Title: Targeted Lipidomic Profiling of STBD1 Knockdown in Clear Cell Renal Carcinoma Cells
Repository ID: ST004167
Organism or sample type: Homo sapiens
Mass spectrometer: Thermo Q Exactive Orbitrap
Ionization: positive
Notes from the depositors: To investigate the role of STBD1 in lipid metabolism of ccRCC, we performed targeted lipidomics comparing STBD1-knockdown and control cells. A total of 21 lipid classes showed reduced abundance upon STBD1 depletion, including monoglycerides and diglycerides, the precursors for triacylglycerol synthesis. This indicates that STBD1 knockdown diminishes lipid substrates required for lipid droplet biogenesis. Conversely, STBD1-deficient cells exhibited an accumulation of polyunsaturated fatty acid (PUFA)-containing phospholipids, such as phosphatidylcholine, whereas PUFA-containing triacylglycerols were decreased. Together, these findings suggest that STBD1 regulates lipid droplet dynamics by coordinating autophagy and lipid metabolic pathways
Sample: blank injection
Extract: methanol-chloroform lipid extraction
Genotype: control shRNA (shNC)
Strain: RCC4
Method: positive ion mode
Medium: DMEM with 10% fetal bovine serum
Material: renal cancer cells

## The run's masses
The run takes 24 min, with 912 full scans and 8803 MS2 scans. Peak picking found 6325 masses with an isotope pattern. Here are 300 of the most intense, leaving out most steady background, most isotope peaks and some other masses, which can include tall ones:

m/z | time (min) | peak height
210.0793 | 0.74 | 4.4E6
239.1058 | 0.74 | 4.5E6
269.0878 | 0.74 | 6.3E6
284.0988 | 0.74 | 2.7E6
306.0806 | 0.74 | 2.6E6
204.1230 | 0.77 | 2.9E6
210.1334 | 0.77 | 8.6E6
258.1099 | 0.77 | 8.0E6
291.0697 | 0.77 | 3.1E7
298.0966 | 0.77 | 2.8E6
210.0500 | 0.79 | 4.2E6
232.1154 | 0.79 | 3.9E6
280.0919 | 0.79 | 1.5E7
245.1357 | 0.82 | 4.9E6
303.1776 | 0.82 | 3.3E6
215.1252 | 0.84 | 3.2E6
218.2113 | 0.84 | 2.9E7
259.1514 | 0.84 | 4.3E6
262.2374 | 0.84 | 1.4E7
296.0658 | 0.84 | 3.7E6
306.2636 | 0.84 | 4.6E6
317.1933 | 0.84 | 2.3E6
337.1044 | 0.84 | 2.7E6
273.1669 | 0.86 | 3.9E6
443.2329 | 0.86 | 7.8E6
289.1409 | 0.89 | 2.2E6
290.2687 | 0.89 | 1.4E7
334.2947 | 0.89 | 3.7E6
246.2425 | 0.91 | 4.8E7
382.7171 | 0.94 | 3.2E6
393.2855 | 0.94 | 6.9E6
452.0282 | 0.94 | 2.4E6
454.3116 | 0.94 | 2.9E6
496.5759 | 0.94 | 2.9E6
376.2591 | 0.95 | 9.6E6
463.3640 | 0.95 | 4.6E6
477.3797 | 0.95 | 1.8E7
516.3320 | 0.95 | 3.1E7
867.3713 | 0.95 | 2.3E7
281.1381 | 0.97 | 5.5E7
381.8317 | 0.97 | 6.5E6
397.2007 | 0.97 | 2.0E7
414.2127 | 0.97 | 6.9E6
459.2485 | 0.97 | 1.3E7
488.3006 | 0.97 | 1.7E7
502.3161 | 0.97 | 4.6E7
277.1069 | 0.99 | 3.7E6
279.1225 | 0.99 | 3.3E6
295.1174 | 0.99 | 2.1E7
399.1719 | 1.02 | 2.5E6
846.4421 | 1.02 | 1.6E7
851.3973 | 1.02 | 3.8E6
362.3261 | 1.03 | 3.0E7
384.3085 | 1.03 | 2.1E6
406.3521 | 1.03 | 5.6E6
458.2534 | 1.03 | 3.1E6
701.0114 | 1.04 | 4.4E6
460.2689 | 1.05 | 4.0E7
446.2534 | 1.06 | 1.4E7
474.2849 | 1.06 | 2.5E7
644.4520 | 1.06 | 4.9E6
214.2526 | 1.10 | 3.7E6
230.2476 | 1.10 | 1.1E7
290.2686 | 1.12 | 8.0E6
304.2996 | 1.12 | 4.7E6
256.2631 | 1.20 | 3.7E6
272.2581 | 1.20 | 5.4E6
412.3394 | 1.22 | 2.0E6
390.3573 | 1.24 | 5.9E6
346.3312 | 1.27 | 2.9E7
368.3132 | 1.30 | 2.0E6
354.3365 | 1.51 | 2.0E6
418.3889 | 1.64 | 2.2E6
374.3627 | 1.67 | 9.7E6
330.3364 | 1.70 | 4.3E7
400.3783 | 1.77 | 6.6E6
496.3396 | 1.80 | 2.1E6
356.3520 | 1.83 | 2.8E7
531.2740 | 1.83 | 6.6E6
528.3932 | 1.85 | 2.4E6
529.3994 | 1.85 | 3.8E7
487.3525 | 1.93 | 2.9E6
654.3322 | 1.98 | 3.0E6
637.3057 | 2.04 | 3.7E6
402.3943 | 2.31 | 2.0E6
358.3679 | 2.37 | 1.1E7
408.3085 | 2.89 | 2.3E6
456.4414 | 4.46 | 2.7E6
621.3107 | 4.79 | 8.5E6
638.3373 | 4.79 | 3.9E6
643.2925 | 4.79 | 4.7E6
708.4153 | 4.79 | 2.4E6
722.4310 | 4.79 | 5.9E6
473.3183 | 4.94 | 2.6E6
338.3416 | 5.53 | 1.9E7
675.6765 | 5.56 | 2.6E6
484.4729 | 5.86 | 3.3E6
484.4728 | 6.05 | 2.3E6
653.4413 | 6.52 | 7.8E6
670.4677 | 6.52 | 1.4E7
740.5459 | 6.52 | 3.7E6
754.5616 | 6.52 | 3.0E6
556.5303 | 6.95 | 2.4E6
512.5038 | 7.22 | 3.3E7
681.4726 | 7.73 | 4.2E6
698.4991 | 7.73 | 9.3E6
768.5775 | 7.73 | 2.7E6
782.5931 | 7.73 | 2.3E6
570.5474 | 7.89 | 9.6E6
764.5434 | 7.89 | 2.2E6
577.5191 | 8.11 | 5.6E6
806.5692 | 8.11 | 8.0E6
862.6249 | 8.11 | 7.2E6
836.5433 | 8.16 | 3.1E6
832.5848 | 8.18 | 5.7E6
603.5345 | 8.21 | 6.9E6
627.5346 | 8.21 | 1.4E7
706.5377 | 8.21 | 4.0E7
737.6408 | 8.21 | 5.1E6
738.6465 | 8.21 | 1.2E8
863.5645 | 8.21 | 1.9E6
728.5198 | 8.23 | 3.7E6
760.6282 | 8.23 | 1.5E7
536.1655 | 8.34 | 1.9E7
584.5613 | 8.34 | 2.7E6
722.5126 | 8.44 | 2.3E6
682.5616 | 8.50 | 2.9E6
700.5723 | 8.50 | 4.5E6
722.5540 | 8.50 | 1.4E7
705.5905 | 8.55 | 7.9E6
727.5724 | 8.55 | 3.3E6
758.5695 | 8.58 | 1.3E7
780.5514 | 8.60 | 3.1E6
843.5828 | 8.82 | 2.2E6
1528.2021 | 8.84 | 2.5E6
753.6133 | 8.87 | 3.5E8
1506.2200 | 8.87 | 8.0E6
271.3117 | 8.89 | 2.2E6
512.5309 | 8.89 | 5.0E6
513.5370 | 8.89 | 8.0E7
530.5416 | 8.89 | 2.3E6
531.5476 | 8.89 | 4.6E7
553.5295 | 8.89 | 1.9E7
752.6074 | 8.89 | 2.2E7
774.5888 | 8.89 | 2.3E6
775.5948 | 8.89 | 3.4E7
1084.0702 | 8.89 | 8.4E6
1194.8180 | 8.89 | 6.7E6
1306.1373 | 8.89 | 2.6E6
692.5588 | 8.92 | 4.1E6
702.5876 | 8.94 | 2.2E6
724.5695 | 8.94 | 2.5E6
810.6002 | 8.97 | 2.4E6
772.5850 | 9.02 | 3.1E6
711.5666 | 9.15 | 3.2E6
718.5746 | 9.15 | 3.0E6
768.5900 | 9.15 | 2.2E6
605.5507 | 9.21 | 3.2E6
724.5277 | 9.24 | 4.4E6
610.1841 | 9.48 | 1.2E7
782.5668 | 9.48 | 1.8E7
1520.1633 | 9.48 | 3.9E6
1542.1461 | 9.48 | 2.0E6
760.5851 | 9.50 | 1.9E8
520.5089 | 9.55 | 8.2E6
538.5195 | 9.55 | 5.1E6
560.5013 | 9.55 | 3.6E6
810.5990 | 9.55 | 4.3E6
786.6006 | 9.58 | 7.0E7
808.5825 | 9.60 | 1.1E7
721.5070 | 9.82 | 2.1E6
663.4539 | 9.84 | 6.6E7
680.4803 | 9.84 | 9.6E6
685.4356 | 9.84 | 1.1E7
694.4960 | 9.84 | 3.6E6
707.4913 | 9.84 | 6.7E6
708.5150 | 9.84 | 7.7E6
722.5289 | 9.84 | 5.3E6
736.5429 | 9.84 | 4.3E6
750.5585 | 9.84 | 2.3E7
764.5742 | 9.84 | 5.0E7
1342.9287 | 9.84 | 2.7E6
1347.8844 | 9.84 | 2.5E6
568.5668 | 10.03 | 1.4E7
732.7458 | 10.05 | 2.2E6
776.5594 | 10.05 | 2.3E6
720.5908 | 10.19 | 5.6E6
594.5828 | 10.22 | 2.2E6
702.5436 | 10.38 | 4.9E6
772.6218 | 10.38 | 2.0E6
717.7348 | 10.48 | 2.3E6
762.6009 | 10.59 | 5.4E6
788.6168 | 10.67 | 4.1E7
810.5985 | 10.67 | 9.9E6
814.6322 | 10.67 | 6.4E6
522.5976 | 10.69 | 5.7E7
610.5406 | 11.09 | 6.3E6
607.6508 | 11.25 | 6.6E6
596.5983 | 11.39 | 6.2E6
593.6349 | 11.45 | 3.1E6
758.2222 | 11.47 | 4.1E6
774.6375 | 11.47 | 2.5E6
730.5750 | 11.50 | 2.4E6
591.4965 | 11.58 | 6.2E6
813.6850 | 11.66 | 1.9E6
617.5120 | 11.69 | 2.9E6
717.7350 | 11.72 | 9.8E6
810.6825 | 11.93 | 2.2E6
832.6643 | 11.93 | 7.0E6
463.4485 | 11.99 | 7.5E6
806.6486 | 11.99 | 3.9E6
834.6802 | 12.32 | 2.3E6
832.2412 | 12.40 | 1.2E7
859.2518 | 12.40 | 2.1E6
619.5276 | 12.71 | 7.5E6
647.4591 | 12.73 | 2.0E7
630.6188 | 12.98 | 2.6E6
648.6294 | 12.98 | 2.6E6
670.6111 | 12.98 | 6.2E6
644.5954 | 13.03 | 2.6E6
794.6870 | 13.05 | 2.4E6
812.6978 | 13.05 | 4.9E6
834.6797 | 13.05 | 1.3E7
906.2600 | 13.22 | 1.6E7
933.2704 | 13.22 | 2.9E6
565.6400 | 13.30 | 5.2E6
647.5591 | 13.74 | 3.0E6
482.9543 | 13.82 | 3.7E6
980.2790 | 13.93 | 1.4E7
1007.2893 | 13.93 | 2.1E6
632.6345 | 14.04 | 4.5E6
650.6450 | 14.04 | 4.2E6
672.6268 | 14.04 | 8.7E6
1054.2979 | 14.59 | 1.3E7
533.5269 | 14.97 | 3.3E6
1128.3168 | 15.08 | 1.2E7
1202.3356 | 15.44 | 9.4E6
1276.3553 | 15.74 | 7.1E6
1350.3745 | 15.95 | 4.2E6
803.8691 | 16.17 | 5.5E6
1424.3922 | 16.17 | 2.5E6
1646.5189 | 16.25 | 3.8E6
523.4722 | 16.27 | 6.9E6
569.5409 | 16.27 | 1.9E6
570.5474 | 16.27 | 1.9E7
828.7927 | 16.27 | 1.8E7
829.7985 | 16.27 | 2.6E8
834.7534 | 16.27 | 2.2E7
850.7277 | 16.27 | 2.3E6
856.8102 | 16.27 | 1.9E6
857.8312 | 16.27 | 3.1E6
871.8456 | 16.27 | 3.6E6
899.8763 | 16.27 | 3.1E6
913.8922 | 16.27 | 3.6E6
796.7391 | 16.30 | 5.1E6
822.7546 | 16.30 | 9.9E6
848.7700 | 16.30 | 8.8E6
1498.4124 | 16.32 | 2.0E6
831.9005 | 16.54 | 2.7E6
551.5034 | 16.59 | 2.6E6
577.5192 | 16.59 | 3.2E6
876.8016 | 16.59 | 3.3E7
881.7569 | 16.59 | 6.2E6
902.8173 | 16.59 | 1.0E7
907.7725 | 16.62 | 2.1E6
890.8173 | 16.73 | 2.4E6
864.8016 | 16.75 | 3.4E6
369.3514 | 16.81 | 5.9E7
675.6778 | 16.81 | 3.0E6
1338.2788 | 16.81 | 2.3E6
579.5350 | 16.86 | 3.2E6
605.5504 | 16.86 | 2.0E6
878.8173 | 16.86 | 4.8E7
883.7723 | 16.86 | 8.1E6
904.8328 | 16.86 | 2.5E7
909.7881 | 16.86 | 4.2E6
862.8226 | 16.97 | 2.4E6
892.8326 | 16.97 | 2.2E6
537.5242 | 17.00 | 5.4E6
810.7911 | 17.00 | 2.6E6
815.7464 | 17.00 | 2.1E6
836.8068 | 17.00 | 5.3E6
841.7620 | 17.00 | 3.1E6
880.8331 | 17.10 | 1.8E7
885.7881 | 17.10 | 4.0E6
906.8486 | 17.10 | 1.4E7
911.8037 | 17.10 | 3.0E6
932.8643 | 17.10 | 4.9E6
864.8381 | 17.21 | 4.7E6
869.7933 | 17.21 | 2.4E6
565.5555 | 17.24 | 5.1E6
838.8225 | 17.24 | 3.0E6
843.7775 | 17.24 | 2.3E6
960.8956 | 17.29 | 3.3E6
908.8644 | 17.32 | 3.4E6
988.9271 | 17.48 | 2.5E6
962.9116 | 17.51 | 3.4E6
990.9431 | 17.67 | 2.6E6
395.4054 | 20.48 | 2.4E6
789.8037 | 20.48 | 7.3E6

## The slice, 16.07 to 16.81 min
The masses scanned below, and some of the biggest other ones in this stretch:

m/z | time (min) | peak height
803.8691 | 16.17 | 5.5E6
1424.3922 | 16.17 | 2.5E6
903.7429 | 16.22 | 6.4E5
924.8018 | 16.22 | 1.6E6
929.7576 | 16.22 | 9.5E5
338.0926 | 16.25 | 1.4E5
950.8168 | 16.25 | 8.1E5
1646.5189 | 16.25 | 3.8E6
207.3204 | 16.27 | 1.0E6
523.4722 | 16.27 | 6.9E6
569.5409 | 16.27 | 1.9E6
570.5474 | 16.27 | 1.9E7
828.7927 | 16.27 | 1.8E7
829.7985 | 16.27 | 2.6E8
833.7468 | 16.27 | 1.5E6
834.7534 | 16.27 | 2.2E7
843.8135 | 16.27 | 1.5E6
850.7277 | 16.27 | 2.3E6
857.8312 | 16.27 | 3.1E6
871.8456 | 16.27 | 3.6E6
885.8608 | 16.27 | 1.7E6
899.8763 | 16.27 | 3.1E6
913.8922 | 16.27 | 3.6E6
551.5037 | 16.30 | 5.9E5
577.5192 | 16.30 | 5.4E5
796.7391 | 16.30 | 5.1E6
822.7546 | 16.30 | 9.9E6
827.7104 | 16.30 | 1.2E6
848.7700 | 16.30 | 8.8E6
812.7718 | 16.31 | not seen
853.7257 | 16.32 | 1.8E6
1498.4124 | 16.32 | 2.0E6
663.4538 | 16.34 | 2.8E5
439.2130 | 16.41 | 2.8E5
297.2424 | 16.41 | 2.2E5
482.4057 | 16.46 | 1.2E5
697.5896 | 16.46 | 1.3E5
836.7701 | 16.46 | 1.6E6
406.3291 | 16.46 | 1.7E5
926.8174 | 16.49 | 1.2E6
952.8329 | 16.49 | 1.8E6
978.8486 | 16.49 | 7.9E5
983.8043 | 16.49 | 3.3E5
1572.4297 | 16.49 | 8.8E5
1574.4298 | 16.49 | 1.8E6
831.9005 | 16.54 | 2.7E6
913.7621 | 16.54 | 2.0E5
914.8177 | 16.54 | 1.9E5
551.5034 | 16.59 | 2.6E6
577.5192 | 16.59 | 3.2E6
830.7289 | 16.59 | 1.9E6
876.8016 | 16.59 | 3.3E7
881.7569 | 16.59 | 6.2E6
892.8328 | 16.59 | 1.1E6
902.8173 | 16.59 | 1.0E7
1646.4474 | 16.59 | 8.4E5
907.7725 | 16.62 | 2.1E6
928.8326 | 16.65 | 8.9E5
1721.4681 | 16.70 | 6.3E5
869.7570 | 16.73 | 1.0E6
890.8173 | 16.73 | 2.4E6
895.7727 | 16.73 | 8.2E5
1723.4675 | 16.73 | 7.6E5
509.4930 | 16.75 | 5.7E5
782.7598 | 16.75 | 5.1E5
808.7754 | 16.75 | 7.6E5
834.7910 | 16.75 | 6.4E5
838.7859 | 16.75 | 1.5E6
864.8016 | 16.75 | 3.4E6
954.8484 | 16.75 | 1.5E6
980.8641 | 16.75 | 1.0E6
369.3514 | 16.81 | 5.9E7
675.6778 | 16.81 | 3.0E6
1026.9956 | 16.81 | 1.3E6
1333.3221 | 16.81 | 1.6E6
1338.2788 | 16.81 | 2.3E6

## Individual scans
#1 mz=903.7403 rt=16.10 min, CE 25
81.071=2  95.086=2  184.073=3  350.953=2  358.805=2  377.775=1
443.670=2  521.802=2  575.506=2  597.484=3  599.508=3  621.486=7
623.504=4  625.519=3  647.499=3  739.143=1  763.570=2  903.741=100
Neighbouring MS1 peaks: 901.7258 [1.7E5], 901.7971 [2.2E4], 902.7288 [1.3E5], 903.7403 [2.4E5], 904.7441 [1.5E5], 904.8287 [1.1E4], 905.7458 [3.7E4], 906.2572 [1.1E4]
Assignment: Fragments with one fitting formula: 95.086 C7H11+, 81.071 C6H9+.

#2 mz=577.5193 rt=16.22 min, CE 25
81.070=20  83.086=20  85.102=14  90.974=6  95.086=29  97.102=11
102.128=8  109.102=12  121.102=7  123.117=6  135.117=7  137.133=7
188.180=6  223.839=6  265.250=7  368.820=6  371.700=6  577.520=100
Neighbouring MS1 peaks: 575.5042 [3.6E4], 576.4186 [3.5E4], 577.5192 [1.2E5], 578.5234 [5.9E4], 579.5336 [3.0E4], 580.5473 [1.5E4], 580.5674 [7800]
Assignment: Ion C37H69O4+, likely [M+H-H2O]+ of C37H70O5; structure open. (p = 0.84).
Annotated peaks: m/z 577.520 C37H69O4+ precursor; m/z 137.133 C10H17+; m/z 135.117 C10H15+; m/z 123.117 C9H15+; m/z 121.102 C9H13+; m/z 109.102 C8H13+; m/z 97.102 C7H13+; m/z 95.086 C7H11+; m/z 85.102 C6H13+; m/z 83.086 C6H11+; m/z 81.070 C6H9+

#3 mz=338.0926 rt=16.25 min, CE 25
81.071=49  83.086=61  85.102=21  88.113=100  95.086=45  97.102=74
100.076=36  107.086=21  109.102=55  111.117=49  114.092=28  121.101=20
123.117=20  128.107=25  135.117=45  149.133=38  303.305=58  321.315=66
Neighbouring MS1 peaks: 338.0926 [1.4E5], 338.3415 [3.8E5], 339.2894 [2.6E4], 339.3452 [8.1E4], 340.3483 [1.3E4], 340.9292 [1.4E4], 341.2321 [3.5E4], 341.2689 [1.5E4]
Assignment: Fragments with one fitting formula: 135.117 C10H15+, 128.107 C7H14NO+, 123.117 C9H15+, 114.092 C6H12NO+, 111.117 C8H15+, 109.102 C8H13+, 107.086 C8H11+, 100.076 C5H10NO+, 97.102 C7H13+, 95.086 C7H11+, 88.113 C5H14N+, 85.102 C6H13+, 83.086 C6H11+, 81.071 C6H9+. The spectrum may be mixed.

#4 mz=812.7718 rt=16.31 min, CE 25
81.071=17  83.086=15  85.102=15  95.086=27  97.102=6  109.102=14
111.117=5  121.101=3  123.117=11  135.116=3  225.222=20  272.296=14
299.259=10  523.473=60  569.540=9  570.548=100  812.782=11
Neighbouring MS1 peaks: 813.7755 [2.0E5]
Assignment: Fragments with one fitting formula: 123.117 C9H15+, 111.117 C8H15+, 109.102 C8H13+, 97.102 C7H13+, 95.086 C7H11+, 85.102 C6H13+, 83.086 C6H11+, 81.071 C6H9+.

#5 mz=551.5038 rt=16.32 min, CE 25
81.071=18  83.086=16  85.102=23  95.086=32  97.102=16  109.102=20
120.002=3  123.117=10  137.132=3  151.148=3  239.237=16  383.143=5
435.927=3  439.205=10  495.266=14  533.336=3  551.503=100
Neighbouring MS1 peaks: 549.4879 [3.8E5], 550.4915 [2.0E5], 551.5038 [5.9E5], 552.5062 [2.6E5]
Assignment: Composition C35H67O4+; not identified further. (p = 1.00). Class: Glycerolipids.
Annotated peaks: m/z 551.503 C35H67O4+ precursor; m/z 239.237 C16H31O+; m/z 151.148 C11H19+; m/z 123.117 C9H15+; m/z 109.102 C8H13+; m/z 97.102 C7H13+; m/z 95.086 C7H11+; m/z 85.102 C6H13+; m/z 83.086 C6H11+; m/z 81.071 C6H9+

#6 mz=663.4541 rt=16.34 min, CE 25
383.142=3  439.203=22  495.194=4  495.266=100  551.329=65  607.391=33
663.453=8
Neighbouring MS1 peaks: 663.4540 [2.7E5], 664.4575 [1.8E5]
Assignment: Likely Tris(2,4-di-tert-butylphenyl)phosphate, CC(C)(C)c1ccc(OP(=O)(Oc2ccc(C(C)(C)C)cc2C(C)(C)C)Oc2ccc(C(C)(C)C)cc2C(C)(C)C)c(C(C)(C)C)c1 (C42H63O4P, [M+H]+).

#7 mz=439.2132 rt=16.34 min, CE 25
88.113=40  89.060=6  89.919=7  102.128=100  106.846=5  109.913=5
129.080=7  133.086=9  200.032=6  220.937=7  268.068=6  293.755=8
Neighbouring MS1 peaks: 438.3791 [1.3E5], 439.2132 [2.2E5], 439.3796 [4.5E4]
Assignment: Fragments with one fitting formula: 133.086 C6H13O3+, 102.128 C6H16N+, 89.060 C4H9O2+, 88.113 C5H14N+.

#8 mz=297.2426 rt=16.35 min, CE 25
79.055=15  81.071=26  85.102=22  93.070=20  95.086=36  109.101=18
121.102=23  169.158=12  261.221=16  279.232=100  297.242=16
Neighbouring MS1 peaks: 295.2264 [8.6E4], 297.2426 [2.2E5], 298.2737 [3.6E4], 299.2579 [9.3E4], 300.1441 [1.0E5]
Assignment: Composition C18H33O3+; not identified further. (p = 1.00).
Annotated peaks: m/z 297.242 C18H33O3+ precursor; m/z 121.102 C9H13+ (C9H20O3 lost); m/z 109.101 C8H13+ (C10H20O3 lost); m/z 95.086 C7H11+; m/z 93.070 C7H9+; m/z 85.102 C6H13+; m/z 81.071 C6H9+; m/z 79.055 C6H7+

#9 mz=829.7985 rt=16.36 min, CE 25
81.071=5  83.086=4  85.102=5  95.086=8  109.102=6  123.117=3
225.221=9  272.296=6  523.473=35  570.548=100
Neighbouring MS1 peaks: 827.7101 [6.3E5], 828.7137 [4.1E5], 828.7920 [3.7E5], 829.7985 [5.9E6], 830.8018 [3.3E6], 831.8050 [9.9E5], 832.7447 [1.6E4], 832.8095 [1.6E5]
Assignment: Fragments with one fitting formula: 109.102 C8H13+, 95.086 C7H11+.

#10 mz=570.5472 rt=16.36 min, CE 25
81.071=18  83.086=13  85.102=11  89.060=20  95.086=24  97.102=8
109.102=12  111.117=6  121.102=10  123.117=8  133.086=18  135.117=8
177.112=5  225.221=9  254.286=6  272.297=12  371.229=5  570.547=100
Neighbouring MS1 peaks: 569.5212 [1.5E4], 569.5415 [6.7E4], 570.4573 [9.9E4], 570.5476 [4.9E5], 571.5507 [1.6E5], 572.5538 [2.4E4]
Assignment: Fragments with one fitting formula: 135.117 C10H15+, 133.086 C6H13O3+, 123.117 C9H15+, 121.102 C9H13+, 111.117 C8H15+, 109.102 C8H13+, 97.102 C7H13+, 95.086 C7H11+, 89.060 C4H9O2+, 85.102 C6H13+, 83.086 C6H11+, 81.071 C6H9+.

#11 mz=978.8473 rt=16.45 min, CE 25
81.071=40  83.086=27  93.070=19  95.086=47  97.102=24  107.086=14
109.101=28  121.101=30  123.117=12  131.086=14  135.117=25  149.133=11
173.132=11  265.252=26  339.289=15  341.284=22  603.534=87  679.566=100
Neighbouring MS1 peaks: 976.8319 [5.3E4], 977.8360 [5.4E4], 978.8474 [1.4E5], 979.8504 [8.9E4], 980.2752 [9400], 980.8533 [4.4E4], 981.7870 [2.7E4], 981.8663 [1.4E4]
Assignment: triacylglycerol; TG 60:7; C63H108O6; [M+NH4]+. Only the total of carbons and double bonds is known.
Annotated peaks: m/z 173.132 C13H17+; m/z 149.133 C11H17+; m/z 135.117 C10H15+; m/z 131.086 C10H11+; m/z 123.117 C9H15+; m/z 121.101 C9H13+; m/z 109.101 C8H13+; m/z 107.086 C8H11+; m/z 97.102 C7H13+; m/z 95.086 C7H11+; m/z 93.070 C7H9+; m/z 83.086 C6H11+; m/z 81.071 C6H9+

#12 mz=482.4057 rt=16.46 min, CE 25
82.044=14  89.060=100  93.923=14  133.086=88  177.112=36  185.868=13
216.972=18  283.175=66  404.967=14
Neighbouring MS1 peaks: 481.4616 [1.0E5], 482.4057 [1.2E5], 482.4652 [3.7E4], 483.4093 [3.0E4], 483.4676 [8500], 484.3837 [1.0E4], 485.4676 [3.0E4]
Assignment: Ion C25H56NO7+, likely [M+NH4]+ of C25H52O7; structure open. (p = 0.84). Class: Organooxygen compounds. This scan alone may not settle the call.
Structure candidates for C25H52O7 [M+NH4]+, most likely first: CCCCCCCCCCCCCOCCOCCOCCOCCOCCOCCO: 0.22; CCCCCCCCCCCC(C)OCCOCCOCCOCCOCCOCCO (in silico): 0.06; other: 0.72

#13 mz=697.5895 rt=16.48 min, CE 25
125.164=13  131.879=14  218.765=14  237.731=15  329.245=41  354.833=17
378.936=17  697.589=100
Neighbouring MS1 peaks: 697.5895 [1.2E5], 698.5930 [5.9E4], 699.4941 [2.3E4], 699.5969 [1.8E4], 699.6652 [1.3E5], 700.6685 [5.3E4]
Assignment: Reads as inorganic or metal-containing ion. (p = 0.65)

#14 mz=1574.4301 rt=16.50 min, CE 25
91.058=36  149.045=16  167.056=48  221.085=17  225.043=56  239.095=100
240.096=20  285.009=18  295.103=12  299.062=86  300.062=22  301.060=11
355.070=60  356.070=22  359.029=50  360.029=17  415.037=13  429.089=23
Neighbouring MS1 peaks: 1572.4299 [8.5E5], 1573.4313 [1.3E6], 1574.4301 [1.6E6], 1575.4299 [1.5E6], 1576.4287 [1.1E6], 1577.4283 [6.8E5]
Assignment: Reads as siloxane background ion. (p = 0.95)

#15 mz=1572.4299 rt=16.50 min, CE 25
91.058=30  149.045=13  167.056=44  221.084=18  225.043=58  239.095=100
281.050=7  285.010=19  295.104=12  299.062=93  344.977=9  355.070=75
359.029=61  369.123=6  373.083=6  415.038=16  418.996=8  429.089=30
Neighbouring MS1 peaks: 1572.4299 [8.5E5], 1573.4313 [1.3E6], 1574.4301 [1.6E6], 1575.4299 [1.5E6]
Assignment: Reads as siloxane background ion. (p = 0.95)

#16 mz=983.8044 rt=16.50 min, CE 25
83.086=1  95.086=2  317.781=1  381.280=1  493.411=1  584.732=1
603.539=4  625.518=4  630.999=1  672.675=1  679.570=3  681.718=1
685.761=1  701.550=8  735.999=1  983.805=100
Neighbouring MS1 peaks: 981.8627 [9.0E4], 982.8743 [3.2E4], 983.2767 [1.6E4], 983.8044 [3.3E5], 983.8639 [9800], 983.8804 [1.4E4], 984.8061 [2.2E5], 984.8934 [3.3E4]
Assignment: Elutes with scan 11, and the two masses fit one molecule, C63H108O6, as [M+NH4]+ there and [M+Na]+ here. That would make the ion C63H108NaO6+.
Annotated peaks: m/z 983.805 C63H108NaO6+ precursor; m/z 701.550 C45H74NaO4+; m/z 685.761 C49H97+; m/z 679.570 C45H75O4+; m/z 625.518 C39H70NaO4+; m/z 603.539 C39H71O4+; m/z 381.280 C26H37O2+; m/z 95.086 C7H11+; m/z 83.086 C6H11+

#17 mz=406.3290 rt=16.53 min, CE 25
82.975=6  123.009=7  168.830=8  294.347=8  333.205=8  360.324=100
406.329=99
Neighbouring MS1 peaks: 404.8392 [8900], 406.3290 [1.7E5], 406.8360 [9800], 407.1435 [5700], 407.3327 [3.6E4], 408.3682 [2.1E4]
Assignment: Tentative composition C23H45NNaO3+.

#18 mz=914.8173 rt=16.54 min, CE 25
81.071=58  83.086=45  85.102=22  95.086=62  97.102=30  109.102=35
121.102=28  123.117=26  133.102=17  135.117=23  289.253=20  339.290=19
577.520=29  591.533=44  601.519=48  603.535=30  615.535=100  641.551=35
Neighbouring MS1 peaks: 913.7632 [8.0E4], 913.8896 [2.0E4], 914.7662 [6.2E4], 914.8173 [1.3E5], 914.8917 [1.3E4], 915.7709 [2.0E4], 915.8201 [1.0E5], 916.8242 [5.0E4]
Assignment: Composition C58H108NO6+; not identified further. (p = 0.98). Class: Glycerolipids.
Annotated peaks: m/z 641.551 C42H73O4+; m/z 577.520 C37H69O4+; m/z 339.290 C21H39O3+; m/z 135.117 C10H15+; m/z 133.102 C10H13+; m/z 123.117 C9H15+; m/z 121.102 C9H13+; m/z 109.102 C8H13+; m/z 97.102 C7H13+; m/z 95.086 C7H11+; m/z 85.102 C6H13+; m/z 83.086 C6H11+; m/z 81.071 C6H9+

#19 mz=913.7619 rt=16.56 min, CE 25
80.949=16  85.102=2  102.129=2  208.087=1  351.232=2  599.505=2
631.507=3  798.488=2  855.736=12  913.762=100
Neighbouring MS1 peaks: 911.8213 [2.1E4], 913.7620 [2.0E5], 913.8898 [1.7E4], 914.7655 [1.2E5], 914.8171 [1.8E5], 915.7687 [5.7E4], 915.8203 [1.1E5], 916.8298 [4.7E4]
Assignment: Tentative composition C59H102NaO5+. Another ion of the same compound would help confirm this.

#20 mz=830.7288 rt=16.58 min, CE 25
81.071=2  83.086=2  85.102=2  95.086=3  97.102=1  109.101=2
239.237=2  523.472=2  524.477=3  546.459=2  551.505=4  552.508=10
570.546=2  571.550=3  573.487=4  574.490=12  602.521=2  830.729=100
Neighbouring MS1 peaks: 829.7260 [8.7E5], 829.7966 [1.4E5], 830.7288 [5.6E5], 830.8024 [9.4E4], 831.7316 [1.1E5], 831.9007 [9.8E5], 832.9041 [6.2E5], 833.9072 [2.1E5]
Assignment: Tentative composition C51H98NaO6+. The selected precursor is its M+1 isotope peak.

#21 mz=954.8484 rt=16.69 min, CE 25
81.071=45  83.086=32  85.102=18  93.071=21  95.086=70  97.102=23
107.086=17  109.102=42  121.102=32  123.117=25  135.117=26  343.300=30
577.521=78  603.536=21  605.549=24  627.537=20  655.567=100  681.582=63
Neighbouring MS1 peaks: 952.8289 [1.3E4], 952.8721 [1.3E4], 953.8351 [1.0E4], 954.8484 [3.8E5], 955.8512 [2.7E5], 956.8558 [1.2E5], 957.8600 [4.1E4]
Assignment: Composition C61H112NO6+; not identified further. (p = 1.00).
Annotated peaks: m/z 627.537 C41H71O4+; m/z 603.536 C39H71O4+; m/z 577.521 C37H69O4+; m/z 343.300 C24H39O+; m/z 135.117 C10H15+; m/z 123.117 C9H15+; m/z 121.102 C9H13+; m/z 109.102 C8H13+; m/z 107.086 C8H11+; m/z 97.102 C7H13+; m/z 95.086 C7H11+; m/z 93.071 C7H9+; m/z 85.102 C6H13+; m/z 83.086 C6H11+; m/z 81.071 C6H9+

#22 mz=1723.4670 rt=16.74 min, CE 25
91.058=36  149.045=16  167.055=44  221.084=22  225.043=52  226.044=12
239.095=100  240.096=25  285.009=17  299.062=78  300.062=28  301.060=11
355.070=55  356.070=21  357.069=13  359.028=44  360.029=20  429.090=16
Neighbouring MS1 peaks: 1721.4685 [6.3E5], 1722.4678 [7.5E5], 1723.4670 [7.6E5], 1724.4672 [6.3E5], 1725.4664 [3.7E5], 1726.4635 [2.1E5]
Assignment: Reads as siloxane background ion. (p = 0.95)

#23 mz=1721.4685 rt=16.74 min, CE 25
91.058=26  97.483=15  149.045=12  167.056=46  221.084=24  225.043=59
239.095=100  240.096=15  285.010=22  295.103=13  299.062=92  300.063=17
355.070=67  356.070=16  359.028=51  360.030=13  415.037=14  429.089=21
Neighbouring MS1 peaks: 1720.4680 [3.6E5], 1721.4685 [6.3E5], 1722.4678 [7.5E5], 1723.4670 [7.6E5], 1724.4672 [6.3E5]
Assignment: Reads as siloxane background ion. (p = 0.95)

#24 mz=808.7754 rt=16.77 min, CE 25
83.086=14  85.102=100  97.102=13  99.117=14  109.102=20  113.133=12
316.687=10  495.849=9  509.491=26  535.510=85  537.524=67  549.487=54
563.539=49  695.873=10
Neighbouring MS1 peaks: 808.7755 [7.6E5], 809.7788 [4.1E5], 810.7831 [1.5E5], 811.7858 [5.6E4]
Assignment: Tentative composition C51H102NO5+.
Annotated peaks: m/z 535.510 C35H67O3+; m/z 113.133 C8H17+; m/z 109.102 C8H13+; m/z 99.117 C7H15+; m/z 97.102 C7H13+; m/z 85.102 C6H13+; m/z 83.086 C6H11+

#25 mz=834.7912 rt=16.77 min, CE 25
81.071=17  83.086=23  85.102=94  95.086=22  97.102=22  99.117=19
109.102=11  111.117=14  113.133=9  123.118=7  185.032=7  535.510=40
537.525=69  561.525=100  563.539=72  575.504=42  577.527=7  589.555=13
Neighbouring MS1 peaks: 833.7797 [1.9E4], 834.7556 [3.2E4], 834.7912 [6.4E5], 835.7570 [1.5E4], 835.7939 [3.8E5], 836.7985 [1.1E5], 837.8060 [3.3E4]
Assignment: Composition C53H104NO5+; not identified further.

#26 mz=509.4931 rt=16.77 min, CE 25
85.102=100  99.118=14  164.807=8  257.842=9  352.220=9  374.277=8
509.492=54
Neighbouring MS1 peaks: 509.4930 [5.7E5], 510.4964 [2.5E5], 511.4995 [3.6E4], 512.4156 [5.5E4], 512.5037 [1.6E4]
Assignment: Tentative formulas, best first: C33H65O3+, score 0.76. The first would be C33H64O3 as [M+H]+. Assuming C33H65O3+: fragments: 99.118 C7H15+, 85.102 C6H13+.

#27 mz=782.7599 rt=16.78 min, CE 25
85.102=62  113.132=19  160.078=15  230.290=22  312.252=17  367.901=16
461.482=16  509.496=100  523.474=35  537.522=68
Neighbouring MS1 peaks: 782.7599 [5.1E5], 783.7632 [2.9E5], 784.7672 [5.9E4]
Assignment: Tentative composition C49H100NO5+. This scan alone may not settle the call.

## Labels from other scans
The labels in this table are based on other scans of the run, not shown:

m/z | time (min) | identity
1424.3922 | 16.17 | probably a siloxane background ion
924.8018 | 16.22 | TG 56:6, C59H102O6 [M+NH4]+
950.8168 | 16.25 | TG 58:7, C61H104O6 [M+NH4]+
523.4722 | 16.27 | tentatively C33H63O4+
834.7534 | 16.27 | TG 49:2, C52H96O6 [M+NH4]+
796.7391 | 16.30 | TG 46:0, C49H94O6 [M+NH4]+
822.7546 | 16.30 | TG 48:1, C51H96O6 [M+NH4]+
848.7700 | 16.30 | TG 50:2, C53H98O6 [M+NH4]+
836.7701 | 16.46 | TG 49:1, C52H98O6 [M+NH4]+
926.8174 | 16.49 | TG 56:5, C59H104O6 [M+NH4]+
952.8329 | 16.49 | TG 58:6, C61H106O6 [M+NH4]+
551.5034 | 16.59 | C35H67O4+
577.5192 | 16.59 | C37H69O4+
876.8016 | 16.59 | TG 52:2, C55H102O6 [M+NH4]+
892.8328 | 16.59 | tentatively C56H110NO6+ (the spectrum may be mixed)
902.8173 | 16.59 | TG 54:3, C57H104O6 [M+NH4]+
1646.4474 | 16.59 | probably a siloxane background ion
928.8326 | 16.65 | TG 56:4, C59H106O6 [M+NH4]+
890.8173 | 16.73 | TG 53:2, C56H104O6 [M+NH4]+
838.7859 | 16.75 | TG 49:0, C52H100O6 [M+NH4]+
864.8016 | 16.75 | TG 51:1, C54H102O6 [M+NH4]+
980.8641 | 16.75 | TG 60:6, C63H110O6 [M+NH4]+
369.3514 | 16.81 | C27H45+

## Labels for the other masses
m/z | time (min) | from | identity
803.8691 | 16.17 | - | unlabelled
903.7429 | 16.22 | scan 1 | unlabelled
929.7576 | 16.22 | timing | probably [M+Na]+ of the molecule that gives 924.8018 (TG 56:6)
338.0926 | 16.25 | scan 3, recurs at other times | unlabelled (perhaps background, or a peak's tail)
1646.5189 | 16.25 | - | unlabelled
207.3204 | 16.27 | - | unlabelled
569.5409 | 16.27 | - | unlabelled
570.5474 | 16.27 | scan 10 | unlabelled
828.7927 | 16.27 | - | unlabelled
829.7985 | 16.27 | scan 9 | unlabelled
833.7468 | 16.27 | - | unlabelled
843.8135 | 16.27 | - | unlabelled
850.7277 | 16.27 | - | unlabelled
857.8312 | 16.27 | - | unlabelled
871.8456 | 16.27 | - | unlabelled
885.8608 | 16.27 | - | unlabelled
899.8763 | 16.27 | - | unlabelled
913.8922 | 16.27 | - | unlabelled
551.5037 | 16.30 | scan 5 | C35H67O4+
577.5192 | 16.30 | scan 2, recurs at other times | probably C37H70O5 [M+H-H2O]+ (perhaps background, or a peak's tail)
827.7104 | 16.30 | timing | probably [M+Na]+ of the molecule that gives 822.7546 (TG 48:1)
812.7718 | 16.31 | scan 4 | unlabelled
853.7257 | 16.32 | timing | probably [M+Na]+ of the molecule that gives 848.7700 (TG 50:2)
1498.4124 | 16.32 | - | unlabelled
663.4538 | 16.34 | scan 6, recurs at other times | likely Tris(2,4-di-tert-butylphenyl)phosphate, C42H63O4P [M+H]+, usually a lab contaminant (perhaps background, or a peak's tail)
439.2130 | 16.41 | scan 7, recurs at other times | unlabelled (perhaps background, or a peak's tail)
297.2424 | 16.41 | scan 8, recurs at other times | C18H33O3+ (perhaps background, or a peak's tail)
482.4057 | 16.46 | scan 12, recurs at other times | probably C25H52O7 [M+NH4]+ (perhaps background, or a peak's tail)
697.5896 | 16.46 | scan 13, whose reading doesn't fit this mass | unlabelled
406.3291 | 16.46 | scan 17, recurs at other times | tentatively C23H45NNaO3+ (perhaps background, or a peak's tail)
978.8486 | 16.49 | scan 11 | TG 60:7, C63H108O6 [M+NH4]+
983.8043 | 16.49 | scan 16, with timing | probably [M+Na]+ of the molecule that gives 978.8486 (TG 60:7)
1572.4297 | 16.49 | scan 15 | probably a siloxane background ion
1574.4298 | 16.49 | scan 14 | probably a siloxane background ion
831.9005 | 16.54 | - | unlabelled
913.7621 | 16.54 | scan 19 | tentatively C59H102NaO5+
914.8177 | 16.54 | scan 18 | C58H108NO6+
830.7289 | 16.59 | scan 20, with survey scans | probably an isotope peak of 829.7256
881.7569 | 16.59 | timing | probably [M+Na]+ of the molecule that gives 876.8016 (TG 52:2)
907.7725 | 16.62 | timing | probably [M+Na]+ of the molecule that gives 902.8173 (TG 54:3)
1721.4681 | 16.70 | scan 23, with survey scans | probably an isotope peak of 1720.4672
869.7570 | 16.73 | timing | probably [M+Na]+ of the molecule that gives 864.8016 (TG 51:1)
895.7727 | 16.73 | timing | probably [M+Na]+ of the molecule that gives 890.8173 (TG 53:2)
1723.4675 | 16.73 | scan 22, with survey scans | probably an isotope peak of 1722.4675
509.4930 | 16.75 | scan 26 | unlabelled
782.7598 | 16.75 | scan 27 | tentatively C49H100NO5+
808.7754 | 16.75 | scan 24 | tentatively C51H102NO5+
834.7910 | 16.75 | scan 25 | probably C53H104NO5+
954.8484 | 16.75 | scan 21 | C61H112NO6+
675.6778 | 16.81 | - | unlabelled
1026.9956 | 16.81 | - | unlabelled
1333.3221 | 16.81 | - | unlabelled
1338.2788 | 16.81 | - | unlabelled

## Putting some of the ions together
- At 16.22 min, 2 masses probably come from one molecule, TG 56:6 (C59H102O6): 924.8018 [M+NH4]+ and 929.7576 [M+Na]+.
- At 16.30 min, 2 masses probably come from one molecule, TG 48:1 (C51H96O6): 822.7546 [M+NH4]+ and 827.7104 [M+Na]+.
- At 16.30 min, 2 masses probably come from one molecule, TG 50:2 (C53H98O6): 848.7700 [M+NH4]+ and 853.7257 [M+Na]+.
- At 16.49 min, 2 masses probably come from one molecule, TG 60:7 (C63H108O6): 978.8486 [M+NH4]+ and 983.8043 [M+Na]+.
- At 16.59 min, 2 masses probably come from one molecule, TG 52:2 (C55H102O6): 876.8016 [M+NH4]+ and 881.7569 [M+Na]+.
- At 16.59 min, 2 masses probably come from one molecule, TG 54:3 (C57H104O6): 902.8173 [M+NH4]+ and 907.7725 [M+Na]+.
- At 16.73 min, 2 masses probably come from one molecule, TG 53:2 (C56H104O6): 890.8173 [M+NH4]+ and 895.7727 [M+Na]+.
- At 16.75 min, 2 masses probably come from one molecule, TG 51:1 (C54H102O6): 864.8016 [M+NH4]+ and 869.7570 [M+Na]+.